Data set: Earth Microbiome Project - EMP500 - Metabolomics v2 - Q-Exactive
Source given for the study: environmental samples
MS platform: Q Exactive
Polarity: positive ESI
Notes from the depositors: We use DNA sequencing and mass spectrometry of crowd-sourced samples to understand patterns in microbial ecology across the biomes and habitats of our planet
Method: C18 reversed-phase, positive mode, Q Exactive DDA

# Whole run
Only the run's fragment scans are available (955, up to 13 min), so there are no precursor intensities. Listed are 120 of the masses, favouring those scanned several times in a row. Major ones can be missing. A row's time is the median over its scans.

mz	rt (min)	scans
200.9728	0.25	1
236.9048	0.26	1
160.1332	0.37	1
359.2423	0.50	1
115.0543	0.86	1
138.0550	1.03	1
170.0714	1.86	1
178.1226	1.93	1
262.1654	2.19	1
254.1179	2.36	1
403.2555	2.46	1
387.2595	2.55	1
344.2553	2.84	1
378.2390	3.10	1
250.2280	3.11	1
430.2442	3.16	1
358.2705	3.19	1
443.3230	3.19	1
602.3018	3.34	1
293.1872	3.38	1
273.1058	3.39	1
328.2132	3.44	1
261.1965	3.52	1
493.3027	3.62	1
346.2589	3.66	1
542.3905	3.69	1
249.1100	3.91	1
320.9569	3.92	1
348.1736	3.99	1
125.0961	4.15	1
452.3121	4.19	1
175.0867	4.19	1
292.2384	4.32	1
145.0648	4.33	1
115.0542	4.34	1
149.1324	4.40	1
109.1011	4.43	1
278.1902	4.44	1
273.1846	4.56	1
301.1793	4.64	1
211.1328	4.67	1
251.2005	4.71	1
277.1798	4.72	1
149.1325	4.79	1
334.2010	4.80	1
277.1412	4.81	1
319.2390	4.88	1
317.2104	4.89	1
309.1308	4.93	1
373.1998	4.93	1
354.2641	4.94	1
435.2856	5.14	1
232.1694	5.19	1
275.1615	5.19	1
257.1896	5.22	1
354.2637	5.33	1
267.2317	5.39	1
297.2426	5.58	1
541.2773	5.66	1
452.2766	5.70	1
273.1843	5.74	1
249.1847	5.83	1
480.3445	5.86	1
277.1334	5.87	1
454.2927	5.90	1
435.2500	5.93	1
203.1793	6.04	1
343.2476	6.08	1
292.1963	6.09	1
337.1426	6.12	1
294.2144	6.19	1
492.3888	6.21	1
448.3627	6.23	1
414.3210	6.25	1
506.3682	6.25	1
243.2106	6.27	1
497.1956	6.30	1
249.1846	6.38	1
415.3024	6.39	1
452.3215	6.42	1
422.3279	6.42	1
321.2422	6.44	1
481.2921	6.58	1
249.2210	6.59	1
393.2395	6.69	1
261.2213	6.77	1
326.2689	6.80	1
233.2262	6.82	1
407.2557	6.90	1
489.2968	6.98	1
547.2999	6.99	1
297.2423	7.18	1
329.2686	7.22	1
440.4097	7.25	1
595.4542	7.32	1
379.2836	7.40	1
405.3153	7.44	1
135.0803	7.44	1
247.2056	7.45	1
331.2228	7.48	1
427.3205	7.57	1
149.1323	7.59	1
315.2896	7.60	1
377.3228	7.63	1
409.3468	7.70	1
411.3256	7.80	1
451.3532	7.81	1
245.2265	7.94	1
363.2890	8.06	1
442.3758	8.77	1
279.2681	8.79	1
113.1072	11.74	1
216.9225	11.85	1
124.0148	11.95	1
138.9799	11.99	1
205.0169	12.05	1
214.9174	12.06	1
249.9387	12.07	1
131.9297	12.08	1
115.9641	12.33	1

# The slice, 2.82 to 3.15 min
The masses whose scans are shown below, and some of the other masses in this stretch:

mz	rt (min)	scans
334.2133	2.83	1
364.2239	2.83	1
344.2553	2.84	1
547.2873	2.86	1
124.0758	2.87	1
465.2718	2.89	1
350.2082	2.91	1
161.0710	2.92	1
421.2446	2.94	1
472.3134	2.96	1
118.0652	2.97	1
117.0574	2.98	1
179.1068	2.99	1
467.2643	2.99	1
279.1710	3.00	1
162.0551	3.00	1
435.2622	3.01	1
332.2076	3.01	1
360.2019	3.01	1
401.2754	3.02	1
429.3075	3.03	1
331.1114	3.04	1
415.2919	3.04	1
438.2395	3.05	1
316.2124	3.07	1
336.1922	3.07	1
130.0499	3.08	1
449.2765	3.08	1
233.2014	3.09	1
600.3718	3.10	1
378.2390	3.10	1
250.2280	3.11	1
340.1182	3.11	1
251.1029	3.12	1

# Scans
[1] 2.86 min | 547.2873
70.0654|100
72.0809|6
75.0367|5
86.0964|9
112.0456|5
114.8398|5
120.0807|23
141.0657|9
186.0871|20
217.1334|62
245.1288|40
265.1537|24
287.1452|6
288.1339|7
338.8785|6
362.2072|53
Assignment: Likely formula C26H38N6O7 ([M+H]+, ion C26H39N6O7+). Estimated probability 0.76.
Structure candidates for C26H38N6O7 [M+H]+, most likely first: CC(NC(=O)C(N)CC(=O)O)C(=O)NC(C(=O)N1CCCC1C(=O)NC(Cc1ccccc1)C(N)=O)C(C)C: 11%; CC(C)CC(N)C(=O)N1CCCC1C(=O)NC(Cc1ccccc1)C(=O)NCC(=O)NC(CC(N)=O)C(=O)O (in silico): 8%; CC(NC(=O)C(N)C(C)C)C(=O)N1CCCC1C(=O)NC(Cc1ccccc1)C(=O)NC(CC(N)=O)C(=O)O (in silico): 6%; other: 75%
Fragment ions: 362.2072 C19H28N3O4+ (C7H11N3O3 lost); 288.1339 C15H18N3O3+; 287.1452 C10H19N6O4+; 265.1537 C14H21N2O3+; 245.1288 C14H17N2O2+; 217.1334 C13H17N2O+; 186.0871 C7H12N3O3+; 141.0657 C6H9N2O2+; 120.0807 C8H10N+; 86.0964 C5H12N+; 72.0809 C4H10N+; 70.0654 C4H8N+

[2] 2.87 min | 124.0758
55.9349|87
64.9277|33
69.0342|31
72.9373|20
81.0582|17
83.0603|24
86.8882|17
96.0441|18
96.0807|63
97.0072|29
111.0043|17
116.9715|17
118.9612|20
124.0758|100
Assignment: Ion formula probably C7H10NO+.

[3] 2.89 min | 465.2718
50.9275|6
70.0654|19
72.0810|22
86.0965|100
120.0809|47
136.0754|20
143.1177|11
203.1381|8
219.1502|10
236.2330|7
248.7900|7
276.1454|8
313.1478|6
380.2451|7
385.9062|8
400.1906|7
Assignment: Likely formula C23H36N4O6 ([M+H]+, ion C23H37N4O6+). Estimated probability 0.92. Class: Polypeptides.
Fragment ions: 219.1502 C13H19N2O+; 203.1381 C9H19N2O3+; 143.1177 C7H15N2O+; 136.0754 C8H10NO+; 120.0809 C8H10N+; 86.0965 C5H12N+; 72.0810 C4H10N+; 70.0654 C4H8N+

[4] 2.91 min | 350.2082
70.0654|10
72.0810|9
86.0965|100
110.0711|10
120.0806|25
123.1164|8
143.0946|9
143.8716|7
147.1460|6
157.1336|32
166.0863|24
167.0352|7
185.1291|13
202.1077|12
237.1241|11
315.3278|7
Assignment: [M+H]+ of C18H27N3O4; probably Ile-Ala-Phe, CCC(C)C(N)C(=O)NC(C)C(=O)NC(Cc1ccccc1)C(=O)O or a near isomer. Estimated probability 0.70. Class: Polypeptides.
Fragment ions: 237.1241 C12H17N2O3+ (C6H11NO lost); 202.1077 C9H16NO4+ (C9H12N2 lost); 185.1291 C9H17N2O2+ (C9H11NO2 lost); 166.0863 C9H12NO2+ (C9H16N2O2 lost); 157.1336 C8H17N2O+ (C10H11NO3 lost); 123.1164 C9H15+; 120.0806 C8H10N+; 110.0711 C5H8N3+; 86.0965 C5H12N+; 72.0810 C4H10N+; 70.0654 C4H8N+

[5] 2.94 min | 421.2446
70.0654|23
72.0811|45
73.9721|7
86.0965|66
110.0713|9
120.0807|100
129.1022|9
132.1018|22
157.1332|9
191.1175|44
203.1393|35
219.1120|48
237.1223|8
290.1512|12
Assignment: Likely formula C21H32N4O5 ([M+H]+, ion C21H33N4O5+). Estimated probability 0.97. Class: Polypeptides.
Fragment ions: 290.1512 C17H22O4+•; 219.1120 C12H15N2O2+; 203.1393 C9H19N2O3+; 191.1175 C11H15N2O+; 157.1332 C8H17N2O+; 132.1018 C6H14NO2+; 129.1022 C6H13N2O+; 120.0807 C8H10N+; 110.0713 C5H8N3+; 86.0965 C5H12N+; 72.0811 C4H10N+; 70.0654 C4H8N+

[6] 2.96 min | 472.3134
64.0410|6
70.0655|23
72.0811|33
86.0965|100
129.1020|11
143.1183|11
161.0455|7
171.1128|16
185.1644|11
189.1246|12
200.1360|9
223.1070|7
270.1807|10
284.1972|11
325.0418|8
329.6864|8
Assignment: Likely formula C22H41N5O6 ([M+H]+, ion C22H42N5O6+). Estimated probability 0.93.
Fragment ions: 284.1972 C14H26N3O3+ (C8H16N2O3 lost); 270.1807 C13H24N3O3+; 223.1070 C11H15N2O3+; 185.1644 C10H21N2O+; 171.1128 C8H15N2O2+; 161.0455 C7H5N4O+; 143.1183 C7H15N2O+; 129.1020 C6H13N2O+; 86.0965 C5H12N+; 72.0811 C4H10N+; 70.0655 C4H8N+

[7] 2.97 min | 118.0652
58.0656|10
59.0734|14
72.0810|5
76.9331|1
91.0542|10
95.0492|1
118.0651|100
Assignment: Composition C8H8N+; not identified further. A better scan would help confirm this.

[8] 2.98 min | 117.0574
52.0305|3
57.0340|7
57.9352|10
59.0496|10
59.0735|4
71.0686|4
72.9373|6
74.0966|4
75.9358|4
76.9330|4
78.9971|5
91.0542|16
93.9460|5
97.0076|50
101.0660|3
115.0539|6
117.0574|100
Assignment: No formula scored well. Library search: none.

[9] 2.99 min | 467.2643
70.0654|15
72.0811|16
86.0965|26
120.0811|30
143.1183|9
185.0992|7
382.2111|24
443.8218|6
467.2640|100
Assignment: Fragments with one fitting formula: 143.1183 C7H15N2O+, 120.0811 C8H10N+, 86.0965 C5H12N+, 72.0811 C4H10N+, 70.0654 C4H8N+. Possible markers: 120.0811 (phenylalanine immonium), 86.0965 (leucine or isoleucine immonium), 70.0654 (proline immonium). No formula scored well. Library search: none.

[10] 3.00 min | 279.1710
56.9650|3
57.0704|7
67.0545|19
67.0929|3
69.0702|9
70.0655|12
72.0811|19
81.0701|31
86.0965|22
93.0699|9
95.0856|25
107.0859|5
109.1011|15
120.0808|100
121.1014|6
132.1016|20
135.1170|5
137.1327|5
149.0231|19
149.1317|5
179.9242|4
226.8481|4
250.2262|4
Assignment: Ion formula probably C15H23N2O3+. A better scan would help confirm this. Estimated probability 0.69.
Structure candidates for C15H22N2O3 [M+H]+, most likely first: COC(=O)C(Cc1ccccc1)NC(=O)C(N)C(C)C: 36%; methyl 2-(2-aminopentanoylamino)-3-phenylpropanoate, CCCC(N)C(=O)NC(Cc1ccccc1)C(=O)OC: 5%; other: 59%
Fragment ions: 149.1317 C11H17+ (C4H6N2O3 lost); 149.0231 C8H5O3+ (C7H18N2 lost); 137.1327 C10H17+ (C5H6N2O3 lost); 135.1170 C10H15+ (C5H8N2O3 lost); 132.1016 C6H14NO2+ (C9H9NO lost); 121.1014 C9H13+ (C6H10N2O3 lost); 120.0808 C8H10N+ (C7H13NO3 lost); 109.1011 C8H13+ (C7H10N2O3 lost); 107.0859 C8H11+ (C7H12N2O3 lost); 95.0856 C7H11+ (C8H12N2O3 lost); 93.0699 C7H9+ (C8H14N2O3 lost); 86.0965 C5H12N+ (C10H11NO3 lost); 81.0701 C6H9+ (C9H14N2O3 lost); 72.0811 C4H10N+; 70.0655 C4H8N+; 69.0702 C5H9+; 67.0545 C5H7+; 57.0704 C4H9+

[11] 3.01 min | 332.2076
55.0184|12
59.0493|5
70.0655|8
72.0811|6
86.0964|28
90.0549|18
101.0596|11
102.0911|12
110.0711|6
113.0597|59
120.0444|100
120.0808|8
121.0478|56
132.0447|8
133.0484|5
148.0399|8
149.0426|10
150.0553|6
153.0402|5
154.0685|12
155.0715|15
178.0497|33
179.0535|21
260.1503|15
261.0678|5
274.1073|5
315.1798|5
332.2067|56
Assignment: Fragments with one fitting formula: 120.0808 C8H10N+, 113.0597 C6H9O2+, 110.0711 C5H8N3+, 102.0911 C5H12NO+, 101.0596 C5H9O2+, 90.0549 C3H8NO2+, 86.0964 C5H12N+, 72.0811 C4H10N+, 70.0655 C4H8N+. Possible markers: 86.0964 (leucine or isoleucine immonium). No formula scored well. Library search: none.

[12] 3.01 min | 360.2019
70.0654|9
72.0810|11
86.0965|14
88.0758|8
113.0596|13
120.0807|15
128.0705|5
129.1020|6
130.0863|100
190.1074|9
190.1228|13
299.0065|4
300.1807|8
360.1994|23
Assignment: Candidate ion formulas, none certain: C17H30NO7+, score 0.88. Assuming C17H30NO7+: assigned product ions: 300.1807 C15H26NO5+, 190.1228 C12H16NO+, 190.1074 C8H16NO4+, 113.0596 C6H9O2+. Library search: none.

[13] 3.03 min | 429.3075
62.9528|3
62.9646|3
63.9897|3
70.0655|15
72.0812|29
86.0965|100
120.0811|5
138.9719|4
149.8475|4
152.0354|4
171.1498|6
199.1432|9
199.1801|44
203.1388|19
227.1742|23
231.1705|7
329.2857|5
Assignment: Likely formula C21H40N4O5 ([M+H]+, ion C21H41N4O5+). Estimated probability 0.95.
Fragment ions: 231.1705 C11H23N2O3+ (C10H18N2O2 lost); 203.1388 C9H19N2O3+; 199.1801 C11H23N2O+; 199.1432 C10H19N2O2+; 171.1498 C9H19N2O+; 120.0811 C8H10N+; 86.0965 C5H12N+; 72.0812 C4H10N+; 70.0655 C4H8N+

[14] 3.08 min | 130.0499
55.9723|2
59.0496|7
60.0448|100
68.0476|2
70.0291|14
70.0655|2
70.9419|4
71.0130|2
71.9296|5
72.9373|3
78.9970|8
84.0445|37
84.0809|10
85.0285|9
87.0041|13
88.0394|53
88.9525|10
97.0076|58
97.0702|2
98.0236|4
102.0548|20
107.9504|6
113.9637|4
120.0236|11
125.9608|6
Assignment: Composition C5H8NO3+; not identified further. Estimated probability 1.00. Class: Carboxylic acids and derivatives. May be an in-source fragment.
Fragment ions: 102.0548 C4H8NO2+ (CO lost); 88.0394 C3H6NO2+ (C2H2O lost); 85.0285 C4H5O2+ (CH3NO lost); 84.0445 C4H6NO+ (CH2O2 lost); 70.0291 C3H4NO+ (C2H4O2 lost); 60.0448 C2H6NO+ (C3H2O2 lost); 59.0496 C3H7O+ (C2HNO2 lost)

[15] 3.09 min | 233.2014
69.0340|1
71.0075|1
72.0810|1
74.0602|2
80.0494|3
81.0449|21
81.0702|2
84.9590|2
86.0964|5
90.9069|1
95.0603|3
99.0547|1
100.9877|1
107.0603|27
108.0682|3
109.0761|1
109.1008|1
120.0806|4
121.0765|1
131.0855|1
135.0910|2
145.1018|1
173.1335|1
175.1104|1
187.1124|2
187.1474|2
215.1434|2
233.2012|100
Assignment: Likely formula C15H24N2 ([M+H]+, ion C15H25N2+). Estimated probability 0.72.
Fragment ions: 233.2012 C15H25N2+ precursor; 187.1474 C14H19+ (CH6N2 lost); 145.1018 C11H13+ (C4H12N2 lost); 135.0910 C8H11N2+ (C7H14 lost); 131.0855 C10H11+ (C5H14N2 lost); 121.0765 C7H9N2+ (C8H16 lost); 120.0806 C8H10N+ (C7H15N lost); 109.1008 C8H13+ (C7H12N2 lost); 108.0682 C6H8N2+•; 107.0603 C6H7N2+ (C9H18 lost); 95.0603 C5H7N2+ (C10H18 lost); 86.0964 C5H12N+ (C10H13N lost); 81.0702 C6H9+ (C9H16N2 lost); 81.0449 C4H5N2+ (C11H20 lost); 80.0494 C5H6N+ (C10H19N lost); 72.0810 C4H10N+ (C11H15N lost)

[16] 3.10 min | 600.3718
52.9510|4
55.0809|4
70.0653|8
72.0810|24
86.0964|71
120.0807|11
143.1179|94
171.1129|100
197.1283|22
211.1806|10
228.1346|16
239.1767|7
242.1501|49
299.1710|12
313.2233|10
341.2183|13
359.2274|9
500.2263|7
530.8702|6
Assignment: Likely formula C27H49N7O8 ([M+H]+, ion C27H50N7O8+). Estimated probability 0.89.
Fragment ions: 341.2183 C16H29N4O4+; 313.2233 C15H29N4O3+; 242.1501 C11H20N3O3+; 228.1346 C10H18N3O3+; 211.1806 C12H23N2O+; 197.1283 C10H17N2O2+; 171.1129 C8H15N2O2+; 143.1179 C7H15N2O+; 120.0807 C8H10N+; 86.0964 C5H12N+; 72.0810 C4H10N+; 70.0653 C4H8N+

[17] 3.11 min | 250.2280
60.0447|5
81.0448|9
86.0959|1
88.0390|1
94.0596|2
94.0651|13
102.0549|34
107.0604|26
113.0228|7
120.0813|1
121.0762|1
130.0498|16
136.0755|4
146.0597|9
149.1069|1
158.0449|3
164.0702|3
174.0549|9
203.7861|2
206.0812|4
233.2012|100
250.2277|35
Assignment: Comes out with scan 15, and together they fit one molecule, C15H24N2, as [M+H]+ there and [M+NH4]+ here. So this ion is probably C15H28N3+.
Fragment ions: 250.2277 C15H28N3+ precursor; 233.2012 C15H25N2+ (NH3 lost); 107.0604 C6H7N2+ (C9H21N lost); 94.0651 C6H8N+ (C9H20N2 lost); 81.0448 C4H5N2+ (C11H23N lost)

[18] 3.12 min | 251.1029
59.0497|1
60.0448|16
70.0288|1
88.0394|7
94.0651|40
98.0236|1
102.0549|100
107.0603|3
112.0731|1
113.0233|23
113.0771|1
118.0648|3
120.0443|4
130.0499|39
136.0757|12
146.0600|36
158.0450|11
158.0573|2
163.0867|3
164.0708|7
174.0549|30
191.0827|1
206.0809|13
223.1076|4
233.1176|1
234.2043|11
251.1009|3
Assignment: Tentatively methyl 4-(2-aminophenyl)-2-formamido-4-oxobutanoate, COC(=O)C(CC(=O)c1ccccc1N)NC=O or a related isomer (C12H14N2O4, [M+H]+). Estimated probability 0.51. Class: Carboxylic acids and derivatives.
Structure candidates for C12H14N2O4 [M+H]+, most likely first: methyl 4-(2-aminophenyl)-2-formamido-4-oxobutanoate, COC(=O)C(CC(=O)c1ccccc1N)NC=O: 34%; other: 66%
Fragment ions: 251.1009 C12H15N2O4+ precursor; 223.1076 C11H15N2O3+ (CO lost); 206.0809 C11H12NO3+ (CH3NO lost); 174.0549 C10H8NO2+ (C2H7NO2 lost); 164.0708 C9H10NO2+ (C3H5NO2 lost); 158.0450 C6H8NO4+ (C6H7N lost); 146.0600 C9H8NO+ (C3H7NO3 lost); 136.0757 C8H10NO+ (C4H5NO3 lost); 130.0499 C5H8NO3+ (C7H7NO lost); 113.0233 C5H5O3+ (C7H10N2O lost); 102.0549 C4H8NO2+ (C8H7NO2 lost); 94.0651 C6H8N+ (C6H7NO4 lost); 88.0394 C3H6NO2+ (C9H9NO2 lost); 60.0448 C2H6NO+ (C10H9NO3 lost)

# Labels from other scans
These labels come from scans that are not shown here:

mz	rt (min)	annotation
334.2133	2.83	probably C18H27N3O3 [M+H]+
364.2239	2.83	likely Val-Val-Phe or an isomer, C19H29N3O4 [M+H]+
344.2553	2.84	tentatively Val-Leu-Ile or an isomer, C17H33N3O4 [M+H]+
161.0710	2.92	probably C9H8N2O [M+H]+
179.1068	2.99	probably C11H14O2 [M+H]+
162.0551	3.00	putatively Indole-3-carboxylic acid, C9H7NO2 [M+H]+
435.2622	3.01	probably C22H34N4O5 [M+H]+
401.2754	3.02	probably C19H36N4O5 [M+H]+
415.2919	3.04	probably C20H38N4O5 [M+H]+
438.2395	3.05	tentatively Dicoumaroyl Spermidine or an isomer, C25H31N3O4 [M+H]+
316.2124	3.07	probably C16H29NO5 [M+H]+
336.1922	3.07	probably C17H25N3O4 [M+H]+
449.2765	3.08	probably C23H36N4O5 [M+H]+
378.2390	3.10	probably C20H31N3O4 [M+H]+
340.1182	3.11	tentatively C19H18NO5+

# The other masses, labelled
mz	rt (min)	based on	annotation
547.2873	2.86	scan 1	probably C26H38N6O7 [M+H]+
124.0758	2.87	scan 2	tentatively C7H10NO+
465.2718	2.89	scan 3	probably C23H36N4O6 [M+H]+
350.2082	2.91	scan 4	likely Ile-Ala-Phe or an isomer, C18H27N3O4 [M+H]+
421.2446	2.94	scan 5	probably C21H32N4O5 [M+H]+
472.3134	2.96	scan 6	probably C22H41N5O6 [M+H]+
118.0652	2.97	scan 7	probably C8H8N+
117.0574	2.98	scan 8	unassigned
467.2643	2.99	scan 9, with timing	probably [M+K]+ of the molecule that gives 429.3075 (C21H40N4O5)
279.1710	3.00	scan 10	tentatively C15H23N2O3+
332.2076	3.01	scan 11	unassigned
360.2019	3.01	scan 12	unassigned
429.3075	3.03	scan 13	probably C21H40N4O5 [M+H]+
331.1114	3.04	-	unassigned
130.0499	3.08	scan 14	C5H8NO3+
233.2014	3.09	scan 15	probably C15H24N2 [M+H]+
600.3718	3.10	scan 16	probably C27H49N7O8 [M+H]+
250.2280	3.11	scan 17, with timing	probably [M+NH4]+ of the molecule that gives 233.2014 (C15H24N2)
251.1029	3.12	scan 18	tentatively methyl 4-(2-aminophenyl)-2-formamido-4-oxobutanoate or an isomer, C12H14N2O4 [M+H]+

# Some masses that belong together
- At 3.03 min, 2 masses probably come from one molecule, C21H40N4O5: 429.3075 [M+H]+ and 467.2643 [M+K]+.
- At 3.09 min, 2 masses probably come from one molecule, C15H24N2: 233.2014 [M+H]+ and 250.2280 [M+NH4]+.